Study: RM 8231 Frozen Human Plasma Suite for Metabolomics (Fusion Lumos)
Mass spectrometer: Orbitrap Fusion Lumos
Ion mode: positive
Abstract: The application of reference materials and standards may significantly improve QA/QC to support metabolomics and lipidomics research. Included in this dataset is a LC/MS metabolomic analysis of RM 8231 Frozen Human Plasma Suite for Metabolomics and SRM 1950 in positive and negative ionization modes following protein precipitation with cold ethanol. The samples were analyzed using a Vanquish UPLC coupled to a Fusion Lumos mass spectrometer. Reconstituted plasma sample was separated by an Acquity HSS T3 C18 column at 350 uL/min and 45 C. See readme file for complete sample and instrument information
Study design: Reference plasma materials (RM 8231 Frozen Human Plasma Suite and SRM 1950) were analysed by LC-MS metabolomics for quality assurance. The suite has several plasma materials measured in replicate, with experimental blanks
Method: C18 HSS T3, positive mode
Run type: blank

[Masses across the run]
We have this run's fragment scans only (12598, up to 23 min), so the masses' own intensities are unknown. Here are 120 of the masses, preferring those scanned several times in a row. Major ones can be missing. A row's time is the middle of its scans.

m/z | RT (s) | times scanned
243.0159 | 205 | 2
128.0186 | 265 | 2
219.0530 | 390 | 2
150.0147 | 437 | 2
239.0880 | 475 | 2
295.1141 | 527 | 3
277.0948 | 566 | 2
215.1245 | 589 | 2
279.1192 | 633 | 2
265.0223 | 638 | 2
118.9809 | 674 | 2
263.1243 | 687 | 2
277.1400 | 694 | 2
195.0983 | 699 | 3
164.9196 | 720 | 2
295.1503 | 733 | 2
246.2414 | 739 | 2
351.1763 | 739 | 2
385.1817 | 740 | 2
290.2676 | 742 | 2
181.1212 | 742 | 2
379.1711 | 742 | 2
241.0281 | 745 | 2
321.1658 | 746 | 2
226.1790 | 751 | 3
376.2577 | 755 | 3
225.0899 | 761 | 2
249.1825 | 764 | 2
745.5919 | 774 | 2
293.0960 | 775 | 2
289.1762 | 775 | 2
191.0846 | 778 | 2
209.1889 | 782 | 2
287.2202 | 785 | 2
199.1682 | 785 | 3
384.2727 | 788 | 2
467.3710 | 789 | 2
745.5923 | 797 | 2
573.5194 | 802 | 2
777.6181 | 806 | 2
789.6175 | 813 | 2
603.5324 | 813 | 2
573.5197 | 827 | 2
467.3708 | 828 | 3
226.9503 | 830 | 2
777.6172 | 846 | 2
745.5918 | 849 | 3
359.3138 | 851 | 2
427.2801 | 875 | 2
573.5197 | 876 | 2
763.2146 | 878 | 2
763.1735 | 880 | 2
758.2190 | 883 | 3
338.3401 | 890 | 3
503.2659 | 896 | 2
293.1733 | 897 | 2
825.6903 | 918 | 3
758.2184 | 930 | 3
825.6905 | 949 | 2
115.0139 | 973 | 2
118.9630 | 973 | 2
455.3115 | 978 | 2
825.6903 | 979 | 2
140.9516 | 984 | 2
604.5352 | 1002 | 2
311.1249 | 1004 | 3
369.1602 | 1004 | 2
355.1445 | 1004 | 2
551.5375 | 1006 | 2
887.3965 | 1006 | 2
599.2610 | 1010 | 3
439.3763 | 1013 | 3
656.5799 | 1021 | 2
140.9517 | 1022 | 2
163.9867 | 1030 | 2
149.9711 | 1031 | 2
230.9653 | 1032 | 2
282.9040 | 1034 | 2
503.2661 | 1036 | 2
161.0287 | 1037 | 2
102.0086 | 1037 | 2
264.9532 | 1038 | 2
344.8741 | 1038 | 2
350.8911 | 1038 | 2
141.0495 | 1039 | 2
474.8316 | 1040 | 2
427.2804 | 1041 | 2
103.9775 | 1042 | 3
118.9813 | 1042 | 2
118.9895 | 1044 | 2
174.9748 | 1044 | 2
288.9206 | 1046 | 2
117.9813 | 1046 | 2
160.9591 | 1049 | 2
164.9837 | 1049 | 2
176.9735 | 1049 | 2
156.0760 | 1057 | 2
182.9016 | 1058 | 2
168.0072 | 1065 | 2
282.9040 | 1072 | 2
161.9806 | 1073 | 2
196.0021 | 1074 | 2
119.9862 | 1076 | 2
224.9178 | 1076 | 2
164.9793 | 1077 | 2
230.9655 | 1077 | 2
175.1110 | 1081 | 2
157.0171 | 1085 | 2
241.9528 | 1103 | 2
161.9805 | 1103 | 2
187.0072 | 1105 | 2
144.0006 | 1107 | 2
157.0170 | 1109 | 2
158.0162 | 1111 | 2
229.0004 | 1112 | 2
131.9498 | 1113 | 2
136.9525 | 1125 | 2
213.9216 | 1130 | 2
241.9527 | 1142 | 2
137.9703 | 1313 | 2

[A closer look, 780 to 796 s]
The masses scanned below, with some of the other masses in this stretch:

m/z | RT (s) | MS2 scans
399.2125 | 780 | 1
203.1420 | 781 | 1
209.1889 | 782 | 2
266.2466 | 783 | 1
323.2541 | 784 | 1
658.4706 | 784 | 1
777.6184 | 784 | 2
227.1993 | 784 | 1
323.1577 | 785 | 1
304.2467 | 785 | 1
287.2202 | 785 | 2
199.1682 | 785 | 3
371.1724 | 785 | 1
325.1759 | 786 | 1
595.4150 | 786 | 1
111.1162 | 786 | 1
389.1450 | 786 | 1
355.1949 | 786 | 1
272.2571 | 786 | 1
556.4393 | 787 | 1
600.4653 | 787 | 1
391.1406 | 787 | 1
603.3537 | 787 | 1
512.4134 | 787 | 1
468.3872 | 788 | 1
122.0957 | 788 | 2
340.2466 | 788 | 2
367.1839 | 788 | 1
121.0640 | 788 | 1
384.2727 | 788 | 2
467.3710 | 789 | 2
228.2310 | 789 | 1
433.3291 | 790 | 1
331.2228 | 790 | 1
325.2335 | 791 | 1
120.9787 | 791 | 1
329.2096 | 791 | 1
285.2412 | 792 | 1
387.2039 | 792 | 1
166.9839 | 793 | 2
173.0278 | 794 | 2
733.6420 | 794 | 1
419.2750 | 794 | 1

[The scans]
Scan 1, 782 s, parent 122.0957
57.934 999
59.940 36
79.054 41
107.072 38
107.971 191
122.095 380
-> Tentative composition C8H12N+. Much of the strong signal is not assigned to this ion.

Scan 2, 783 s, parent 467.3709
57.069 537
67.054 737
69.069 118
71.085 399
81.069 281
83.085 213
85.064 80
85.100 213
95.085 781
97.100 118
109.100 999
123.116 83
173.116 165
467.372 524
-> Tentative composition C28H51O5+. Estimated probability 0.81.
Assigned peaks:
- 57.069 C4H9+
- 67.054 C5H7+
- 69.069 C5H9+
- 71.085 C5H11+
- 81.069 C6H9+
- 83.085 C6H11+
- 85.064 C5H9O+
- 85.100 C6H13+
- 95.085 C7H11+
- 97.100 C7H13+
- 109.100 C8H13+
- 123.116 C9H15+
- 173.116 C9H17O3+
- 467.372 precursor

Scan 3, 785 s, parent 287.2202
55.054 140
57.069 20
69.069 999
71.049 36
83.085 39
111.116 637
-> C16H30O4, seen as [M+H]+. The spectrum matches 2,2,4-Trimethyl-1,3-pentadienol diisobutyrate, CC(C)C(=O)OCC(C)(C)C(OC(=O)C(C)C)C(C)C (MSI level 2). Class: Organic acids and derivatives / Carboxylic acids and derivatives.
Assigned peaks:
- 55.054 C4H7+
- 69.069 C5H9+
- 71.049 C4H7O+ from *C(=O)C(C)C
- 83.085 C6H11+
- 111.116 C8H15+

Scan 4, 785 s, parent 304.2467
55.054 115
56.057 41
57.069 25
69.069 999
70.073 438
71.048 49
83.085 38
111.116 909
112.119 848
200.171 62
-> Elutes with scan 3, and the two masses fit one molecule, C16H30O4, as [M+H]+ there and [M+NH4]+ here. Tentatively 2,2,4-Trimethyl-1,3-pentadienol diisobutyrate, CC(C)C(=O)OCC(C)(C)C(OC(=O)C(C)C)C(C)C (C16H30O4, [M+NH4]+). Estimated probability 0.50.
Assigned peaks:
- 55.054 C4H7+
- 69.069 C5H9+
- 71.048 C4H7O+
- 111.116 C8H15+
Ranked candidates for C16H30O4 [M+NH4]+:
- 0.50 2,2,4-Trimethyl-1,3-pentadienol diisobutyrate, CC(C)C(=O)OCC(C)(C)C(OC(=O)C(C)C)C(C)C
- 0.05 2,4,4-trimethylpentane-1,3-diyl bis(2-methylpropanoate), CC(C)C(=O)OCC(C)C(OC(=O)C(C)C)C(C)(C)C
- 0.04 (3-butanoyloxy-2,2,4-trimethylpentyl) butanoate, CCCC(=O)OCC(C)(C)C(OC(=O)CCC)C(C)C
- 0.41 other

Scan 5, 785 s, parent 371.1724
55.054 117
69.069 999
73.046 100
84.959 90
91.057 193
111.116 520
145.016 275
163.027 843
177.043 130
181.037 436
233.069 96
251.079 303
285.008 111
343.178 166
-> Neutral losses: CO to 343.178. Fragments with one fitting formula: 111.116 C8H15+, 69.069 C5H9+, 55.054 C4H7+. Tentative formulas, best first: C16H27N4O4S+ 0.21; C24H23N2O2+ 0.16. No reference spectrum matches.

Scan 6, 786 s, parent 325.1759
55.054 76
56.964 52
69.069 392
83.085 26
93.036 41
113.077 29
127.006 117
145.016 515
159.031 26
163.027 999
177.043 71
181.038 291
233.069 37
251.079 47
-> Elutes with scan 3, and the two masses fit one molecule, C16H30O4, as [M+H]+ there and [M+K]+ here. So this ion is probably C16H30KO4+.

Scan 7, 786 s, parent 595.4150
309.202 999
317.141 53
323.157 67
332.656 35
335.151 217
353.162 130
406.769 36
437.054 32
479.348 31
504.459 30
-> Comes out with scan 3, and the two masses fit one molecule, C16H30O4, as [M+H]+ there and [2M+Na]+ here. Likely 2,2,4-Trimethyl-1,3-pentadienol diisobutyrate, CC(C)C(=O)OCC(C)(C)C(OC(=O)C(C)C)C(C)C (C16H30O4, [2M+Na]+). Estimated probability 0.87. Likely class: Carboxylic acids and derivatives. This ion alone may not settle the call.

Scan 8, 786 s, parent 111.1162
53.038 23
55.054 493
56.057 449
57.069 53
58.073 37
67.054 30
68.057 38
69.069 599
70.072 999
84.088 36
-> The ion is C8H15+. Much of the strong signal is not assigned to this ion.

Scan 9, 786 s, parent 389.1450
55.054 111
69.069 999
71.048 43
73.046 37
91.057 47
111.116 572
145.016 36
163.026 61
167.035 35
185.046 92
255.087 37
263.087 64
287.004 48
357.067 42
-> Fragments with one fitting formula: 111.116 C8H15+, 69.069 C5H9+, 55.054 C4H7+. No confident formula. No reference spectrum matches.

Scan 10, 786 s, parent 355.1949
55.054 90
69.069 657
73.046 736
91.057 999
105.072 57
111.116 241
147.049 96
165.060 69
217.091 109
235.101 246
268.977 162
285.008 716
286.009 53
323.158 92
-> Likely metal adduct ion. Estimated probability 0.97.

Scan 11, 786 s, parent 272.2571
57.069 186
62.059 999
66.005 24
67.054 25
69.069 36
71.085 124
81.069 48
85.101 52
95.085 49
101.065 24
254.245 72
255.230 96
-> [M+H]+ of Myristoyl Ethanolamide (C16H33NO2); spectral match. CCCCCCCCCCCCCC(=O)NCCO Shorthand NAE 14:0. Chain, branch and double-bond positions are not determined. Compound class: Organonitrogen compounds.
Assigned peaks:
- 57.069 C4H9+
- 62.059 C2H8NO+
- 67.054 C5H7+
- 69.069 C5H9+
- 71.085 C5H11+
- 81.069 C6H9+
- 85.101 C6H13+
- 95.085 C7H11+
- 254.245 C16H32NO+ (H2O lost)

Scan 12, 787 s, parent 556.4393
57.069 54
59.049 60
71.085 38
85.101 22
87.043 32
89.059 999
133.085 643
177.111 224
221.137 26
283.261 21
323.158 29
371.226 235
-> Likely Octaethylene glycol monododecyl ether, CCCCCCCCCCCCOCCOCCOCCOCCOCCOCCOCCOCCO or a close isomer (C28H58O9, [M+NH4]+). Estimated probability 0.74. Likely class: Organooxygen compounds.
Assigned peaks:
- 57.069 C4H9+
- 59.049 C3H7O+
- 89.059 C4H9O2+
- 133.085 C6H13O3+
- 177.111 C8H17O4+
- 371.226 C16H35O9+

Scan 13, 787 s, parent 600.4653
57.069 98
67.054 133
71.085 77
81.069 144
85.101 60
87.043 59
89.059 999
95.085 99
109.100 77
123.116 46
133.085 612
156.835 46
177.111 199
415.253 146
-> Likely Polidocanol, CCCCCCCCCCCCOCCOCCOCCOCCOCCOCCOCCOCCOCCO or a close isomer (C30H62O10, [M+NH4]+). Estimated probability 0.82. Likely class: Organooxygen compounds.
Assigned peaks:
- 57.069 C4H9+
- 67.054 C5H7+
- 71.085 C5H11+
- 81.069 C6H9+
- 85.101 C6H13+
- 87.043 C4H7O2+
- 89.059 C4H9O2+
- 95.085 C7H11+
- 109.100 C8H13+
- 123.116 C9H15+
- 133.085 C6H13O3+
- 177.111 C8H17O4+

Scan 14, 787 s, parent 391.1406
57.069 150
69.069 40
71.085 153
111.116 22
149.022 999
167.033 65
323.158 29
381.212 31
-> Fragments with one fitting formula: 71.085 C5H11+, 57.069 C4H9+. Tentative formulas, best first: C17H27O8S+ 0.34; C20H24ClN2O4+ 0.11. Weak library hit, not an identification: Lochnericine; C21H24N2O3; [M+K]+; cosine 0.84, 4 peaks.

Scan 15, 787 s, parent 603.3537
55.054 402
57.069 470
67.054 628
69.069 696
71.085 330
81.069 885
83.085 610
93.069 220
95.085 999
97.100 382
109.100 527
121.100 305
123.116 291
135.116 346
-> Fragments with one fitting formula: 135.116 C10H15+, 123.116 C9H15+, 121.100 C9H13+, 109.100 C8H13+, 97.100 C7H13+, 95.085 C7H11+, 93.069 C7H9+, 83.085 C6H11+, 81.069 C6H9+, 71.085 C5H11+, 69.069 C5H9+, 67.054 C5H7+, 57.069 C4H9+, 55.054 C4H7+. Tentative formulas, best first: C33H52N2O6P+ 0.13. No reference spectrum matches.

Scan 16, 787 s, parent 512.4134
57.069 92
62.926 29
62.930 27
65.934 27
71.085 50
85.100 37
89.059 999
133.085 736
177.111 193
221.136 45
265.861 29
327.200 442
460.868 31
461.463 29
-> Ion C26H58NO8+, likely [M+NH4]+ of C26H54O8; structure open. Estimated probability 0.95. Likely class: Organooxygen compounds.
Assigned peaks:
- 57.069 C4H9+
- 71.085 C5H11+
- 89.059 C4H9O2+
- 133.085 C6H13O3+
- 177.111 C8H17O4+
- 221.136 C10H21O5+
- 327.200 C14H31O8+

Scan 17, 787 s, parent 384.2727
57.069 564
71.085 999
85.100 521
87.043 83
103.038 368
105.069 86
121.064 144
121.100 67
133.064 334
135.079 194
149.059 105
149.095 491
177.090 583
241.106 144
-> Ion C21H38NO5+, likely [M+NH4]+ of C21H34O5; structure open. Estimated probability 0.89.
Assigned peaks:
- 57.069 C4H9+
- 71.085 C5H11+
- 85.100 C6H13+
- 87.043 C4H7O2+
- 103.038 C4H7O3+
- 105.069 C8H9+
- 121.064 C8H9O+
- 121.100 C9H13+
- 133.064 C9H9O+
- 135.079 C9H11O+
- 149.059 C9H9O2+
- 149.095 C10H13O+
- 177.090 C11H13O2+
- 241.106 C12H17O5+

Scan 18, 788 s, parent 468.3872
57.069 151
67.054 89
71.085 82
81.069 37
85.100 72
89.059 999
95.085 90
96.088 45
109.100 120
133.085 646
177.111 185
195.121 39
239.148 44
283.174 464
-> Ion C24H54NO7+, likely [M+NH4]+ of C24H50O7; structure open. Estimated probability 0.82. Likely class: Organooxygen compounds.
Assigned peaks:
- 57.069 C4H9+
- 67.054 C5H7+
- 71.085 C5H11+
- 85.100 C6H13+
- 95.085 C7H11+
- 109.100 C8H13+
- 239.148 C10H23O6+
- 283.174 C12H27O7+
Ranked candidates for C24H50O7 [M+NH4]+:
- 0.38 Hexaethylene glycol monododecyl ether, CCCCCCCCCCCCOCCOCCOCCOCCOCCOCCO
- 0.05 CCCCCCCCCCC(C)OCCOCCOCCOCCOCCOCCO (in silico)
- 0.57 other

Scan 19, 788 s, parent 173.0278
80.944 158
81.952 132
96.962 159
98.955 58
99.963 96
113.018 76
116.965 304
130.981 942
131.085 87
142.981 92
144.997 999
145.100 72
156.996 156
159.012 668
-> Neutral losses: C2H4 to 144.997, C3H6 to 130.981, C4H8 to 116.965. No confident formula. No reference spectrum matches.

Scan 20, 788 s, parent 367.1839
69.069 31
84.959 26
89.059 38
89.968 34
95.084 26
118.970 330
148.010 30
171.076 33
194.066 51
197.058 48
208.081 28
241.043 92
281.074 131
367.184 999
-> Fragments with one fitting formula: 95.084 C7H11+, 89.059 C4H9O2+, 69.069 C5H9+. No confident formula. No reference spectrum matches.

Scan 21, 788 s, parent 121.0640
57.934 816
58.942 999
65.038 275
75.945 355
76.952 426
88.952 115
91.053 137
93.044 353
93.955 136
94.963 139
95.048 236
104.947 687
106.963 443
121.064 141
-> Tentative composition C8H9O+. Much of the strong signal is not assigned to this ion.

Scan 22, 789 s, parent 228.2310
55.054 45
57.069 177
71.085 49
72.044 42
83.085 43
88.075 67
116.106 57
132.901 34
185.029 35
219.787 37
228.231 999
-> Ion C14H30NO+, likely [M+H]+ of C14H29NO; structure open. Estimated probability 0.98.
Assigned peaks:
- 55.054 C4H7+
- 57.069 C4H9+
- 71.085 C5H11+
- 72.044 C3H6NO+
- 83.085 C6H11+
- 88.075 C4H10NO+
- 116.106 C6H14NO+
- 228.231 precursor

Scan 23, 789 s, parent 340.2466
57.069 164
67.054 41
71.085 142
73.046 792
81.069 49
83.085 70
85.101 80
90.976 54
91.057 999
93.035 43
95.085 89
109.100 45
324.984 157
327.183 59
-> Tentative composition C19H34NO4+. Much of the strong signal is not assigned to this ion.

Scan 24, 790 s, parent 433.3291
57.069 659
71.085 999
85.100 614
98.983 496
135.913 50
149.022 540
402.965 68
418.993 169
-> Ion C27H45O4+, likely [M+H]+ of C27H44O4; structure open. Estimated probability 0.90. Likely class: Benzene and substituted derivatives.
Assigned peaks:
- 57.069 C4H9+
- 71.085 C5H11+
- 85.100 C6H13+
- 149.022 C8H5O3+
Ranked candidates for C27H44O4 [M+H]+:
- 0.14 CC(C)CCCCCCCOC(=O)c1ccccc1C(=O)OCCCCCCC(C)C
- 0.09 2-O-decyl 1-O-nonyl benzene-1,2-dicarboxylate, CCCCCCCCCCOC(=O)c1ccccc1C(=O)OCCCCCCCCC
- 0.77 other

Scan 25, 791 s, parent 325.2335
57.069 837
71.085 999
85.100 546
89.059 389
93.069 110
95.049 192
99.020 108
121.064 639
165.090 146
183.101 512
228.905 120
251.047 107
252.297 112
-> Fragments with one fitting formula: 95.049 C6H7O+, 93.069 C7H9+, 89.059 C4H9O2+, 85.100 C6H13+, 71.085 C5H11+, 57.069 C4H9+. Possible markers: 89.059 (polyethylene glycol unit). Tentative formulas, best first: C17H34NaO4+ 0.15. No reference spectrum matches.

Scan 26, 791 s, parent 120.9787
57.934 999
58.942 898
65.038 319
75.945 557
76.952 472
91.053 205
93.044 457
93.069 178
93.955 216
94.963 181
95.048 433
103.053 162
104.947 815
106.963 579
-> Likely inorganic or metal-containing ion. Estimated probability 0.80.

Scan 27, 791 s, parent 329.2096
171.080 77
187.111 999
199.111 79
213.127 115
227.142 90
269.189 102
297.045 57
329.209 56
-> The ion is C21H29O3+. Estimated probability 1.00. Likely class: Prenol lipids.
Assigned peaks:
- 171.080 C12H11O+
- 187.111 C13H15O+
- 199.111 C14H15O+
- 213.127 C15H17O+
- 227.142 C16H19O+
- 329.209 precursor

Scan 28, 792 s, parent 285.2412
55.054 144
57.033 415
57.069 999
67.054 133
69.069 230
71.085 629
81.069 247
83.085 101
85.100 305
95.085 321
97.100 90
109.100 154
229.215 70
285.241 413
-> Ion C17H33O3+, likely [M+H-H2O]+ of C17H34O4; structure open. Estimated probability 0.86. Likely class: Glycerolipids.
Assigned peaks:
- 55.054 C4H7+
- 57.033 C3H5O+
- 57.069 C4H9+
- 67.054 C5H7+
- 69.069 C5H9+
- 71.085 C5H11+
- 81.069 C6H9+
- 83.085 C6H11+
- 85.100 C6H13+
- 95.085 C7H11+
- 97.100 C7H13+
- 109.100 C8H13+
- 229.215 C14H29O2+ (C3H4O lost)
- 285.241 precursor

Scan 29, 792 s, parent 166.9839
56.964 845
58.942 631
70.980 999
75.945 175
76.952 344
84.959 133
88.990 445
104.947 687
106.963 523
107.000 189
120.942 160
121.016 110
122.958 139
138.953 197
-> Likely inorganic or metal-containing ion. Estimated probability 0.80.

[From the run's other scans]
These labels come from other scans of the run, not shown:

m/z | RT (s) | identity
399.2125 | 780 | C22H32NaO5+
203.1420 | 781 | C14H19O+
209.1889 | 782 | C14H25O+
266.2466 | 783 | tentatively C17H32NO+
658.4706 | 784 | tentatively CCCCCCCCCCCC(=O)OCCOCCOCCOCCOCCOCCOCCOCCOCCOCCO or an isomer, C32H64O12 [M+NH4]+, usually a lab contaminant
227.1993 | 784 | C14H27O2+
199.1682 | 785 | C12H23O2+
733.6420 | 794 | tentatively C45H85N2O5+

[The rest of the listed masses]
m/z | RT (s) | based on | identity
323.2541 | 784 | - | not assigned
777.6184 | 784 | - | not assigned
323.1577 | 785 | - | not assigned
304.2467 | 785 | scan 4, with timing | probably [M+NH4]+ of the molecule that gives 287.2202 (C16H30O4), usually a lab contaminant
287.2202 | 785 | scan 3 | putatively 2,2,4-Trimethyl-1,3-pentadienol diisobutyrate, C16H30O4 [M+H]+, usually a lab contaminant
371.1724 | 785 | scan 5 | not assigned
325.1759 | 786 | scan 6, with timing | probably [M+K]+ of the molecule that gives 287.2202 (C16H30O4), usually a lab contaminant
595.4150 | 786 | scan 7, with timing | probably [2M+Na]+ of the molecule that gives 287.2202 (C16H30O4), usually a lab contaminant
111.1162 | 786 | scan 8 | probably C8H15+ (the spectrum may be mixed)
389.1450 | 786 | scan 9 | not assigned
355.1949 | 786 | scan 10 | probably a metal adduct ion
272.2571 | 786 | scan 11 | putatively Myristoyl Ethanolamide or an isomer, C16H33NO2 [M+H]+
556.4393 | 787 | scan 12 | likely Octaethylene glycol monododecyl ether or an isomer, C28H58O9 [M+NH4]+, usually a lab contaminant
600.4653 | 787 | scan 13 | likely Polidocanol or an isomer, C30H62O10 [M+NH4]+, usually a lab contaminant
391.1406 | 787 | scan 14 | not assigned
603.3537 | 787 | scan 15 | not assigned
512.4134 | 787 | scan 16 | probably C26H54O8 [M+NH4]+
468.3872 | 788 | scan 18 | probably C24H50O7 [M+NH4]+
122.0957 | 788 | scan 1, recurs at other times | tentatively C8H12N+ (the spectrum may be mixed) (perhaps background, or a peak's tail)
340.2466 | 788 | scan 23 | tentatively C19H34NO4+ (the spectrum may be mixed)
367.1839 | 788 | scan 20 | not assigned
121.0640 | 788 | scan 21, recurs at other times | tentatively C8H9O+ (the spectrum may be mixed) (perhaps background, or a peak's tail)
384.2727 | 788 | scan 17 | probably C21H34O5 [M+NH4]+
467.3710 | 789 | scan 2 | tentatively C28H51O5+
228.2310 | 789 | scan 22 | probably C14H29NO [M+H]+
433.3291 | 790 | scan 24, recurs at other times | probably C27H44O4 [M+H]+ (perhaps background, or a peak's tail)
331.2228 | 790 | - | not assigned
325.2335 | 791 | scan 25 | not assigned
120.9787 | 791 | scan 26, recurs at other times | probably an inorganic or metal-containing ion (perhaps background, or a peak's tail)
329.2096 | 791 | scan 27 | C21H29O3+
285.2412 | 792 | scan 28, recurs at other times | probably C17H34O4 [M+H-H2O]+ (perhaps background, or a peak's tail)
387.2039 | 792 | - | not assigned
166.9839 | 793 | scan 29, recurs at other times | probably an inorganic or metal-containing ion (perhaps background, or a peak's tail)
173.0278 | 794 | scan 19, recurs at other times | not assigned (perhaps background, or a peak's tail)
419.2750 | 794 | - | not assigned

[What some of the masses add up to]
- At 785 s, 4 masses probably come from one molecule, putatively 2,2,4-Trimethyl-1,3-pentadienol diisobutyrate (C16H30O4), usually a lab contaminant: 287.2202 [M+H]+, 304.2467 [M+NH4]+, 325.1759 [M+K]+ and 595.4150 [2M+Na]+.